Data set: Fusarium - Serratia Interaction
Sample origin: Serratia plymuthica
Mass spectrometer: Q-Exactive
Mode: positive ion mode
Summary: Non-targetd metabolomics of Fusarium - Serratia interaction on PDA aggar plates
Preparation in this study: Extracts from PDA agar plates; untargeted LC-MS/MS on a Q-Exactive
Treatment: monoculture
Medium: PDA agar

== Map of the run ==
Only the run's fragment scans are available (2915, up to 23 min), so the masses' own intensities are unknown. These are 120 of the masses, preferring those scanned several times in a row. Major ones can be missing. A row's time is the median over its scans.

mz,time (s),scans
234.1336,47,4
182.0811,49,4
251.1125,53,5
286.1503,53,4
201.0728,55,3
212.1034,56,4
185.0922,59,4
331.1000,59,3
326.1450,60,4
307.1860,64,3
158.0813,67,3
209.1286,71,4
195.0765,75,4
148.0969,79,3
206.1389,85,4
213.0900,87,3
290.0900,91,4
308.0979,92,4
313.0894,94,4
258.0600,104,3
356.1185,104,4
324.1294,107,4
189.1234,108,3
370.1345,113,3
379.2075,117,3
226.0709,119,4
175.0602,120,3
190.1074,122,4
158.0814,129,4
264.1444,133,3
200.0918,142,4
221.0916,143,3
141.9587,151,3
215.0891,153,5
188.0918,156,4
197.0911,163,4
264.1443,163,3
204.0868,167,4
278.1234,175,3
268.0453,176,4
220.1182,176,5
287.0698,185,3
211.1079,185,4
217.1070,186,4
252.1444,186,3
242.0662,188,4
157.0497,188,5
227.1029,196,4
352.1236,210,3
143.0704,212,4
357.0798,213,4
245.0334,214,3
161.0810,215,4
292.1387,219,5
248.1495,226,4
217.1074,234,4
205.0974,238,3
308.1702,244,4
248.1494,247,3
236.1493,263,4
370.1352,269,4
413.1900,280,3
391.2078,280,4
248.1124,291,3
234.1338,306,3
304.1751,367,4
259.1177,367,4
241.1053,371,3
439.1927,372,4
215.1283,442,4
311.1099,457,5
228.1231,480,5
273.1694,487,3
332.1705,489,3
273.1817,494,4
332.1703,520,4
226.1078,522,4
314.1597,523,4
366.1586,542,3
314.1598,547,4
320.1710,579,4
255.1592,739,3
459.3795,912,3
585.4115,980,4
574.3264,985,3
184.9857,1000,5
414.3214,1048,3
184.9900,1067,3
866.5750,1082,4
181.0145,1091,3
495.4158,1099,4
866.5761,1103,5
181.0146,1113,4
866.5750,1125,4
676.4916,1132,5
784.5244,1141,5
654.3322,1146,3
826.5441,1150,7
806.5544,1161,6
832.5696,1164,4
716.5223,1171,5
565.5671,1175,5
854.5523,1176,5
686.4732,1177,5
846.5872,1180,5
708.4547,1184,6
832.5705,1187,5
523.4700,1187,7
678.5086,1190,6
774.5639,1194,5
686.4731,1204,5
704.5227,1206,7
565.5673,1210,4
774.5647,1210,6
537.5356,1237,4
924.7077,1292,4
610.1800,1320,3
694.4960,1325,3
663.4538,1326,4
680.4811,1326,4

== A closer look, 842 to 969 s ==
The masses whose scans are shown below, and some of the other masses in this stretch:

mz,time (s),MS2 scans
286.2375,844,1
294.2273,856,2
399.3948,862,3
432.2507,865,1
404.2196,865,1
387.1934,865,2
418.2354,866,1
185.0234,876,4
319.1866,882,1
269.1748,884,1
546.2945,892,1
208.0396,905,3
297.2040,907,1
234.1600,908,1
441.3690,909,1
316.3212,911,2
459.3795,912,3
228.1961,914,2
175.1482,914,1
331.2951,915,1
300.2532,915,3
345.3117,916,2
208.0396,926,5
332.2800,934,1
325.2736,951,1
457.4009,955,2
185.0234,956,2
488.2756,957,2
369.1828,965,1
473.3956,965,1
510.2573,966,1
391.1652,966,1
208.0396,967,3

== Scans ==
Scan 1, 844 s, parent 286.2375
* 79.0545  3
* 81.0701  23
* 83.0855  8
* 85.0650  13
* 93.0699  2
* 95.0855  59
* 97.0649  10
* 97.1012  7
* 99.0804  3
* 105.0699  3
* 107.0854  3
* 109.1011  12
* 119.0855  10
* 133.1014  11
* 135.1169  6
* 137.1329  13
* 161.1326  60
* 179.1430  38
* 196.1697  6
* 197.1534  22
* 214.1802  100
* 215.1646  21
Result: The ion is C16H32NO3+.
Fragment ions:
- 81.0701 C6H9+
- 83.0855 C6H11+
- 85.0650 C5H9O+
- 95.0855 C7H11+
- 97.0649 C6H9O+
- 97.1012 C7H13+
- 109.1011 C8H13+
- 119.0855 C9H11+
- 133.1014 C10H13+
- 135.1169 C10H15+
- 137.1329 C10H17+
- 196.1697 C12H22NO+ (loss of C4H10O2)
- 197.1534 C12H21O2+ (loss of C4H11NO)
- 214.1802 C12H24NO2+ (loss of C4H8O)
- 215.1646 C12H23O3+ (loss of C4H9N)

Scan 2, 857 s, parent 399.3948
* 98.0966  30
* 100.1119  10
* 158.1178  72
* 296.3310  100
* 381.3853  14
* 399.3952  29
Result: Ion C24H51N2O2+, likely [M+H]+ of C24H50N2O2; structure open.
Fragment ions:
- 98.0966 C6H12N+
- 100.1119 C6H14N+
- 158.1178 C8H16NO2+
- 296.3310 C20H42N+
- 381.3853 C24H49N2O+ (loss of H2O)
- 399.3952 C24H51N2O2+ (precursor)

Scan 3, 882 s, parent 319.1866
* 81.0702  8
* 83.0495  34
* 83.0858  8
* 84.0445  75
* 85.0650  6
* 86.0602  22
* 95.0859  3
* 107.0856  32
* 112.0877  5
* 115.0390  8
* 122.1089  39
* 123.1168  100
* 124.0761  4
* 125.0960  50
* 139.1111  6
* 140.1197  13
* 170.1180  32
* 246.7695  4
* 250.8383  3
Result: Ion C14H27N2O6+, likely [M+NH4]+ of C14H23NO6; structure open. Another ion of the same compound would help confirm this.
Fragment ions:
- 81.0702 C6H9+
- 83.0495 C5H7O+
- 83.0858 C6H11+
- 84.0445 C4H6NO+
- 85.0650 C5H9O+
- 86.0602 C4H8NO+
- 107.0856 C8H11+
- 115.0390 C5H7O3+
- 123.1168 C9H15+
- 124.0761 C7H10NO+
- 125.0960 C8H13O+
- 139.1111 C9H15O+
- 170.1180 C9H16NO2+

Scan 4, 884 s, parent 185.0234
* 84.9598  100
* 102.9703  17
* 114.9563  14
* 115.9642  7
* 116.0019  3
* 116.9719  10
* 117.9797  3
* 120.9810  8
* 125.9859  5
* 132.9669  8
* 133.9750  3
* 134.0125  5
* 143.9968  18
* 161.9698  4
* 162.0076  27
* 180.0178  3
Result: Likely calcium adduct ion: CaC5H9N2O3+.

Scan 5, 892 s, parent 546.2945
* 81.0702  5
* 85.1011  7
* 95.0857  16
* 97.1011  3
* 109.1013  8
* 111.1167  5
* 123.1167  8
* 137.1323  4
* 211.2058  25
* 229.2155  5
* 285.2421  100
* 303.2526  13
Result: A weak lead: SQMG 14:0, C23H44O11S, [M+NH4]+.
Fragment ions:
- 81.0702 C6H9+
- 85.1011 C6H13+
- 95.0857 C7H11+
- 109.1013 C8H13+
- 111.1167 C8H15+
- 123.1167 C9H15+
- 137.1323 C10H17+
- 211.2058 C14H27O+
- 229.2155 C14H29O2+
- 285.2421 C17H33O3+
- 303.2526 C17H35O4+

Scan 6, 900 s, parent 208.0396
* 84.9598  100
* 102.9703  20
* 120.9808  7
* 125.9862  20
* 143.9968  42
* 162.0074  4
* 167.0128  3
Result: Likely calcium adduct ion: CaC7H10N3O2+.

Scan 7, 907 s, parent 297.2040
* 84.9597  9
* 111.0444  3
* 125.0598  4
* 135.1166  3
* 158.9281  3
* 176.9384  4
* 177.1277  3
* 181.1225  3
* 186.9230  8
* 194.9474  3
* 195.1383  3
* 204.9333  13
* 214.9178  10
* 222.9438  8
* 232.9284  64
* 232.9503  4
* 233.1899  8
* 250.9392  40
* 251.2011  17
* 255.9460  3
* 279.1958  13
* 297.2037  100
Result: Reads as inorganic or metal-containing ion.

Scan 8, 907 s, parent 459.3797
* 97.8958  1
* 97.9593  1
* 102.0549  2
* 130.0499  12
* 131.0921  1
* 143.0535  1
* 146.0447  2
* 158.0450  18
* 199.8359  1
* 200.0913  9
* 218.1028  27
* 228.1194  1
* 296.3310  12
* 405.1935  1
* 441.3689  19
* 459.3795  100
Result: Ion C25H51N2O5+, likely [M+H]+ of C25H50N2O5; structure open.
Fragment ions:
- 102.0549 C4H8NO2+
- 130.0499 C5H8NO3+
- 146.0447 C5H8NO4+
- 158.0450 C6H8NO4+
- 200.0913 C9H14NO4+
- 218.1028 C9H16NO5+
- 296.3310 C20H42N+
- 441.3689 C25H49N2O4+ (loss of H2O)
- 459.3795 C25H51N2O5+ (precursor)

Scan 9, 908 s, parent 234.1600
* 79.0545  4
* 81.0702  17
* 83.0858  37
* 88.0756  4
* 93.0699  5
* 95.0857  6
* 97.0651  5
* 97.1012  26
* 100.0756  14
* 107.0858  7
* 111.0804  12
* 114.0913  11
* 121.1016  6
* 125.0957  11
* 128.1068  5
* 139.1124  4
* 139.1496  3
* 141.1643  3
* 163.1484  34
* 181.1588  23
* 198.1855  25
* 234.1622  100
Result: Low-mass fragments fit 163.1484 C12H19+, 141.1643 C10H21+, 139.1124 C9H15O+, 121.1016 C9H13+, 107.0858 C8H11+, 97.1012 C7H13+, 97.0651 C6H9O+, 95.0857 C7H11+, 93.0699 C7H9+, 88.0756 C4H10NO+, 83.0858 C6H11+, 81.0702 C6H9+, 79.0545 C6H7+. Ranked ion formulas (unconfirmed): C13H20N3O+, score 0.31.

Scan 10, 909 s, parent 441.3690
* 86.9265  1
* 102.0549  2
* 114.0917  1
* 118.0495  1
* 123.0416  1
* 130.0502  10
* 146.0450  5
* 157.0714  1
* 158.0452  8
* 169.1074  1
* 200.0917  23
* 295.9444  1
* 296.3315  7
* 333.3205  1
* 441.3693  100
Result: Appears at about the same time as scan 8, and together they fit one molecule, C25H50N2O5, as [M+H]+ there and [M+H-H2O]+ here. The ion is then C25H49N2O4+.
Fragment ions:
- 102.0549 C4H8NO2+
- 114.0917 C6H12NO+
- 118.0495 C4H8NO3+
- 130.0502 C5H8NO3+
- 146.0450 C5H8NO4+
- 158.0452 C6H8NO4+
- 200.0917 C9H14NO4+
- 296.3315 C20H42N+
- 441.3693 C25H49N2O4+ (precursor)

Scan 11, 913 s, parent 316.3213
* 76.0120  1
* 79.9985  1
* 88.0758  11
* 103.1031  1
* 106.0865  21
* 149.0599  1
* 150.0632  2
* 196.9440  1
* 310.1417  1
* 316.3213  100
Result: The ion is C19H42NO2+.

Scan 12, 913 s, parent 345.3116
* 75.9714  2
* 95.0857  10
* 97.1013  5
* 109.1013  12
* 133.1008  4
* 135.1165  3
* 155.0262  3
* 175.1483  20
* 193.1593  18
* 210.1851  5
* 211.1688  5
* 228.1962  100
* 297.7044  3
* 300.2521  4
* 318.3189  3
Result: Ranked ion formulas (unconfirmed): C19H41N2O3+, score 0.75. Top candidate: [M+H]+ of C19H40N2O3. Assuming C19H41N2O3+: assigned product ions: 300.2521 C17H34NO3+, 228.1962 C13H26NO2+, 175.1483 C13H19+, 109.1013 C8H13+, 97.1013 C7H13+, 95.0857 C7H11+.

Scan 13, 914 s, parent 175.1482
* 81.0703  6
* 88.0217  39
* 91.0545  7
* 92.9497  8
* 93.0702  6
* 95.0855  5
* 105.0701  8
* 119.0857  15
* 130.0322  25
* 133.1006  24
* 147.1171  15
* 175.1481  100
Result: The ion is C13H19+. May be an in-source fragment.
Fragment ions:
- 81.0703 C6H9+ (loss of C7H10)
- 91.0545 C7H7+ (loss of C6H12)
- 93.0702 C7H9+ (loss of C6H10)
- 95.0855 C7H11+ (loss of C6H8)
- 105.0701 C8H9+ (loss of C5H10)
- 119.0857 C9H11+ (loss of C4H8)
- 133.1006 C10H13+ (loss of C3H6)
- 147.1171 C11H15+ (loss of C2H4)
- 175.1481 C13H19+ (precursor)

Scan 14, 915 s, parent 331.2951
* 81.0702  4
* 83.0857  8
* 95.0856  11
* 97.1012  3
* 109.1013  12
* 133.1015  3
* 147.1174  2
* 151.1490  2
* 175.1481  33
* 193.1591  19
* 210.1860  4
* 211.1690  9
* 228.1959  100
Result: Ranked ion formulas (unconfirmed): C18H39N2O3+, score 0.67. Top candidate: [M+H]+ of C18H38N2O3. Assuming C18H39N2O3+: fragments: 228.1959 C13H26NO2+, 175.1481 C13H19+, 109.1013 C8H13+, 95.0856 C7H11+, 83.0857 C6H11+.

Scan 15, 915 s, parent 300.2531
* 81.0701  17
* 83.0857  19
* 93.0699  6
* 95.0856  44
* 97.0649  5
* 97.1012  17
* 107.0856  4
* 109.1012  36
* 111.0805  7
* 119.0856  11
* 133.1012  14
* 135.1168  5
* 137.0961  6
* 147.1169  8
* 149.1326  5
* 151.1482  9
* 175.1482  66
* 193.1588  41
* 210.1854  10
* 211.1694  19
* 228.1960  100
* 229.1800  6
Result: Ion formula probably C17H34NO3+. Another ion of the same compound would help confirm this.
Fragment ions:
- 81.0701 C6H9+
- 83.0857 C6H11+
- 93.0699 C7H9+
- 95.0856 C7H11+
- 97.0649 C6H9O+
- 97.1012 C7H13+
- 107.0856 C8H11+
- 109.1012 C8H13+
- 111.0805 C7H11O+
- 119.0856 C9H11+
- 133.1012 C10H13+
- 135.1168 C10H15+
- 137.0961 C9H13O+
- 147.1169 C11H15+
- 149.1326 C11H17+
- 151.1482 C11H19+
- 210.1854 C13H24NO+ (loss of C4H10O2)
- 211.1694 C13H23O2+ (loss of C4H11NO)
- 228.1960 C13H26NO2+ (loss of C4H8O)
- 229.1800 C13H25O3+ (loss of C4H9N)

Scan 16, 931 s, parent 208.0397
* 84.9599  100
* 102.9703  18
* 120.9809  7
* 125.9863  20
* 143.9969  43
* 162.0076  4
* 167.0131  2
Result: Likely calcium adduct ion: CaC7H10N3O2+.

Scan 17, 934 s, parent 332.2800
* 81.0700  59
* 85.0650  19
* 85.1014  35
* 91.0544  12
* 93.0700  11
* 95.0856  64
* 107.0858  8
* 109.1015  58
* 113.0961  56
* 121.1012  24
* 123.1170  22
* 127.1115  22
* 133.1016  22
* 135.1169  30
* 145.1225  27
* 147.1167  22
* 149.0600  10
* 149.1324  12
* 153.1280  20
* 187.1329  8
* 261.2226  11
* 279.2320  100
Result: Ion C18H38NO4+, likely [M+NH4]+ of C18H34O4; structure open.
Fragment ions:
- 81.0700 C6H9+
- 85.0650 C5H9O+
- 85.1014 C6H13+
- 91.0544 C7H7+
- 93.0700 C7H9+
- 95.0856 C7H11+
- 107.0858 C8H11+
- 109.1015 C8H13+
- 113.0961 C7H13O+
- 121.1012 C9H13+
- 123.1170 C9H15+
- 127.1115 C8H15O+
- 133.1016 C10H13+
- 135.1169 C10H15+
- 145.1225 C8H17O2+
- 147.1167 C11H15+
- 149.1324 C11H17+
- 153.1280 C10H17O+
- 187.1329 C10H19O3+
- 261.2226 C18H29O+
- 279.2320 C18H31O2+ (loss of 2 H2O + NH3)

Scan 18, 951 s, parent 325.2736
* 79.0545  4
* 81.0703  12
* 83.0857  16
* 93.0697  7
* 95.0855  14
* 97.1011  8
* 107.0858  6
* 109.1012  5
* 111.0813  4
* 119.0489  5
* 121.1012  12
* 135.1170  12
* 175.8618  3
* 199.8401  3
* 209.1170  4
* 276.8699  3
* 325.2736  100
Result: The ion is C20H37O3+.
Fragment ions:
- 79.0545 C6H7+
- 81.0703 C6H9+
- 83.0857 C6H11+
- 93.0697 C7H9+
- 95.0855 C7H11+
- 97.1011 C7H13+
- 107.0858 C8H11+
- 109.1012 C8H13+
- 111.0813 C7H11O+
- 119.0489 C8H7O+
- 121.1012 C9H13+
- 135.1170 C10H15+
- 325.2736 C20H37O3+ (precursor)

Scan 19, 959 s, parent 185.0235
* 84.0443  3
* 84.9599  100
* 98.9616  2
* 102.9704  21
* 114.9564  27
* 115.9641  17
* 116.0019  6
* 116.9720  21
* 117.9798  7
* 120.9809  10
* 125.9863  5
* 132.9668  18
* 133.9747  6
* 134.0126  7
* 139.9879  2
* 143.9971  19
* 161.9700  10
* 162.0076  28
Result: Reads as inorganic or metal-containing ion.

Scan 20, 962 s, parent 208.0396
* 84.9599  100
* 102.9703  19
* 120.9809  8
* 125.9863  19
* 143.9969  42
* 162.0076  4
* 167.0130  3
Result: Likely calcium adduct ion: CaC7H10N3O2+.

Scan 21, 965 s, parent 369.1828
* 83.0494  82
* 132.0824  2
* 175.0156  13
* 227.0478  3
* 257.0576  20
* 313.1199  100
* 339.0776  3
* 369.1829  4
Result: Ion formula probably C21H25N2O4+.
Fragment ions:
- 83.0494 C5H7O+
- 313.1199 C17H17N2O4+ (loss of C4H8)
- 369.1829 C21H25N2O4+ (precursor)

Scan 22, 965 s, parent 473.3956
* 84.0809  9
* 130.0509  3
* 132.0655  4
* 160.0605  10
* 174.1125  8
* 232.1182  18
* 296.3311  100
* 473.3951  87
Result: Ion C26H53N2O5+, likely [M+H]+ of C26H52N2O5; structure open.
Fragment ions:
- 84.0809 C5H10N+
- 160.0605 C6H10NO4+
- 174.1125 C8H16NO3+
- 232.1182 C10H18NO5+
- 296.3311 C20H42N+
- 473.3951 C26H53N2O5+ (precursor)

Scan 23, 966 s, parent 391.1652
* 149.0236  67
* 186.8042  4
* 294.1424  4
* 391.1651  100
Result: Ion C23H23N2O4+, likely [M+H]+ of C23H22N2O4; structure open.
Fragment ions:
- 149.0236 C8H5O3+
- 391.1651 C23H23N2O4+ (precursor)
Structure candidates for C23H22N2O4 [M+H]+, most likely first:
- O=C(NCC(c1ccco1)N1CCc2ccccc2C1)c1ccc2c(c1)OCO2 0.37
- not listed 0.63

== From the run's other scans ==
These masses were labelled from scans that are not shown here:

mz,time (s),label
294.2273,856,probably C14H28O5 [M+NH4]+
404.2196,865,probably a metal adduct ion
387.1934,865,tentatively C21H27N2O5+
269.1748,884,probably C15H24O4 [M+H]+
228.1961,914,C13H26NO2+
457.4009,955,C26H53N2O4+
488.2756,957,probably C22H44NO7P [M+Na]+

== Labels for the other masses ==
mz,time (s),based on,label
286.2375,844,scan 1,C16H32NO3+
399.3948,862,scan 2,probably C24H50N2O2 [M+H]+
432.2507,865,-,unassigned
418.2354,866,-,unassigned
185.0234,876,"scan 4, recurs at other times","probably a calcium adduct ion (perhaps background, or a peak's tail)"
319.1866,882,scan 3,probably C14H23NO6 [M+NH4]+
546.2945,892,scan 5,"tentatively SQMG 14:0, C23H44O11S [M+NH4]+"
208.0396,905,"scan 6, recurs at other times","probably a calcium adduct ion (perhaps background, or a peak's tail)"
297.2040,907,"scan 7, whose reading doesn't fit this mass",unassigned
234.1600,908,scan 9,unassigned
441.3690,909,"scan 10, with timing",probably [M+H-H2O]+ of the molecule that gives 459.3795 (C25H50N2O5)
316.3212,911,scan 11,C19H42NO2+
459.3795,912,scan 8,probably C25H50N2O5 [M+H]+
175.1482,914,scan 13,C13H19+
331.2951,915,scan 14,unassigned
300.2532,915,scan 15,tentatively C17H34NO3+
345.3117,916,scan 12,unassigned
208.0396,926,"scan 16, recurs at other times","probably a calcium adduct ion (perhaps background, or a peak's tail)"
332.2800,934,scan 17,probably C18H34O4 [M+NH4]+
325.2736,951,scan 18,C20H37O3+
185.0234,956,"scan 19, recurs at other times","probably an inorganic or metal-containing ion (perhaps background, or a peak's tail)"
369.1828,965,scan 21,tentatively C21H25N2O4+
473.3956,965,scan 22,probably C26H52N2O5 [M+H]+
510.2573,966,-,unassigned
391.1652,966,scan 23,probably C23H22N2O4 [M+H]+
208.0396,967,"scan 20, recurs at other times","probably a calcium adduct ion (perhaps background, or a peak's tail)"

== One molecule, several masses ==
- At 912 s, 2 masses probably come from one molecule, C25H50N2O5: 459.3795 [M+H]+ and 441.3690 [M+H-H2O]+.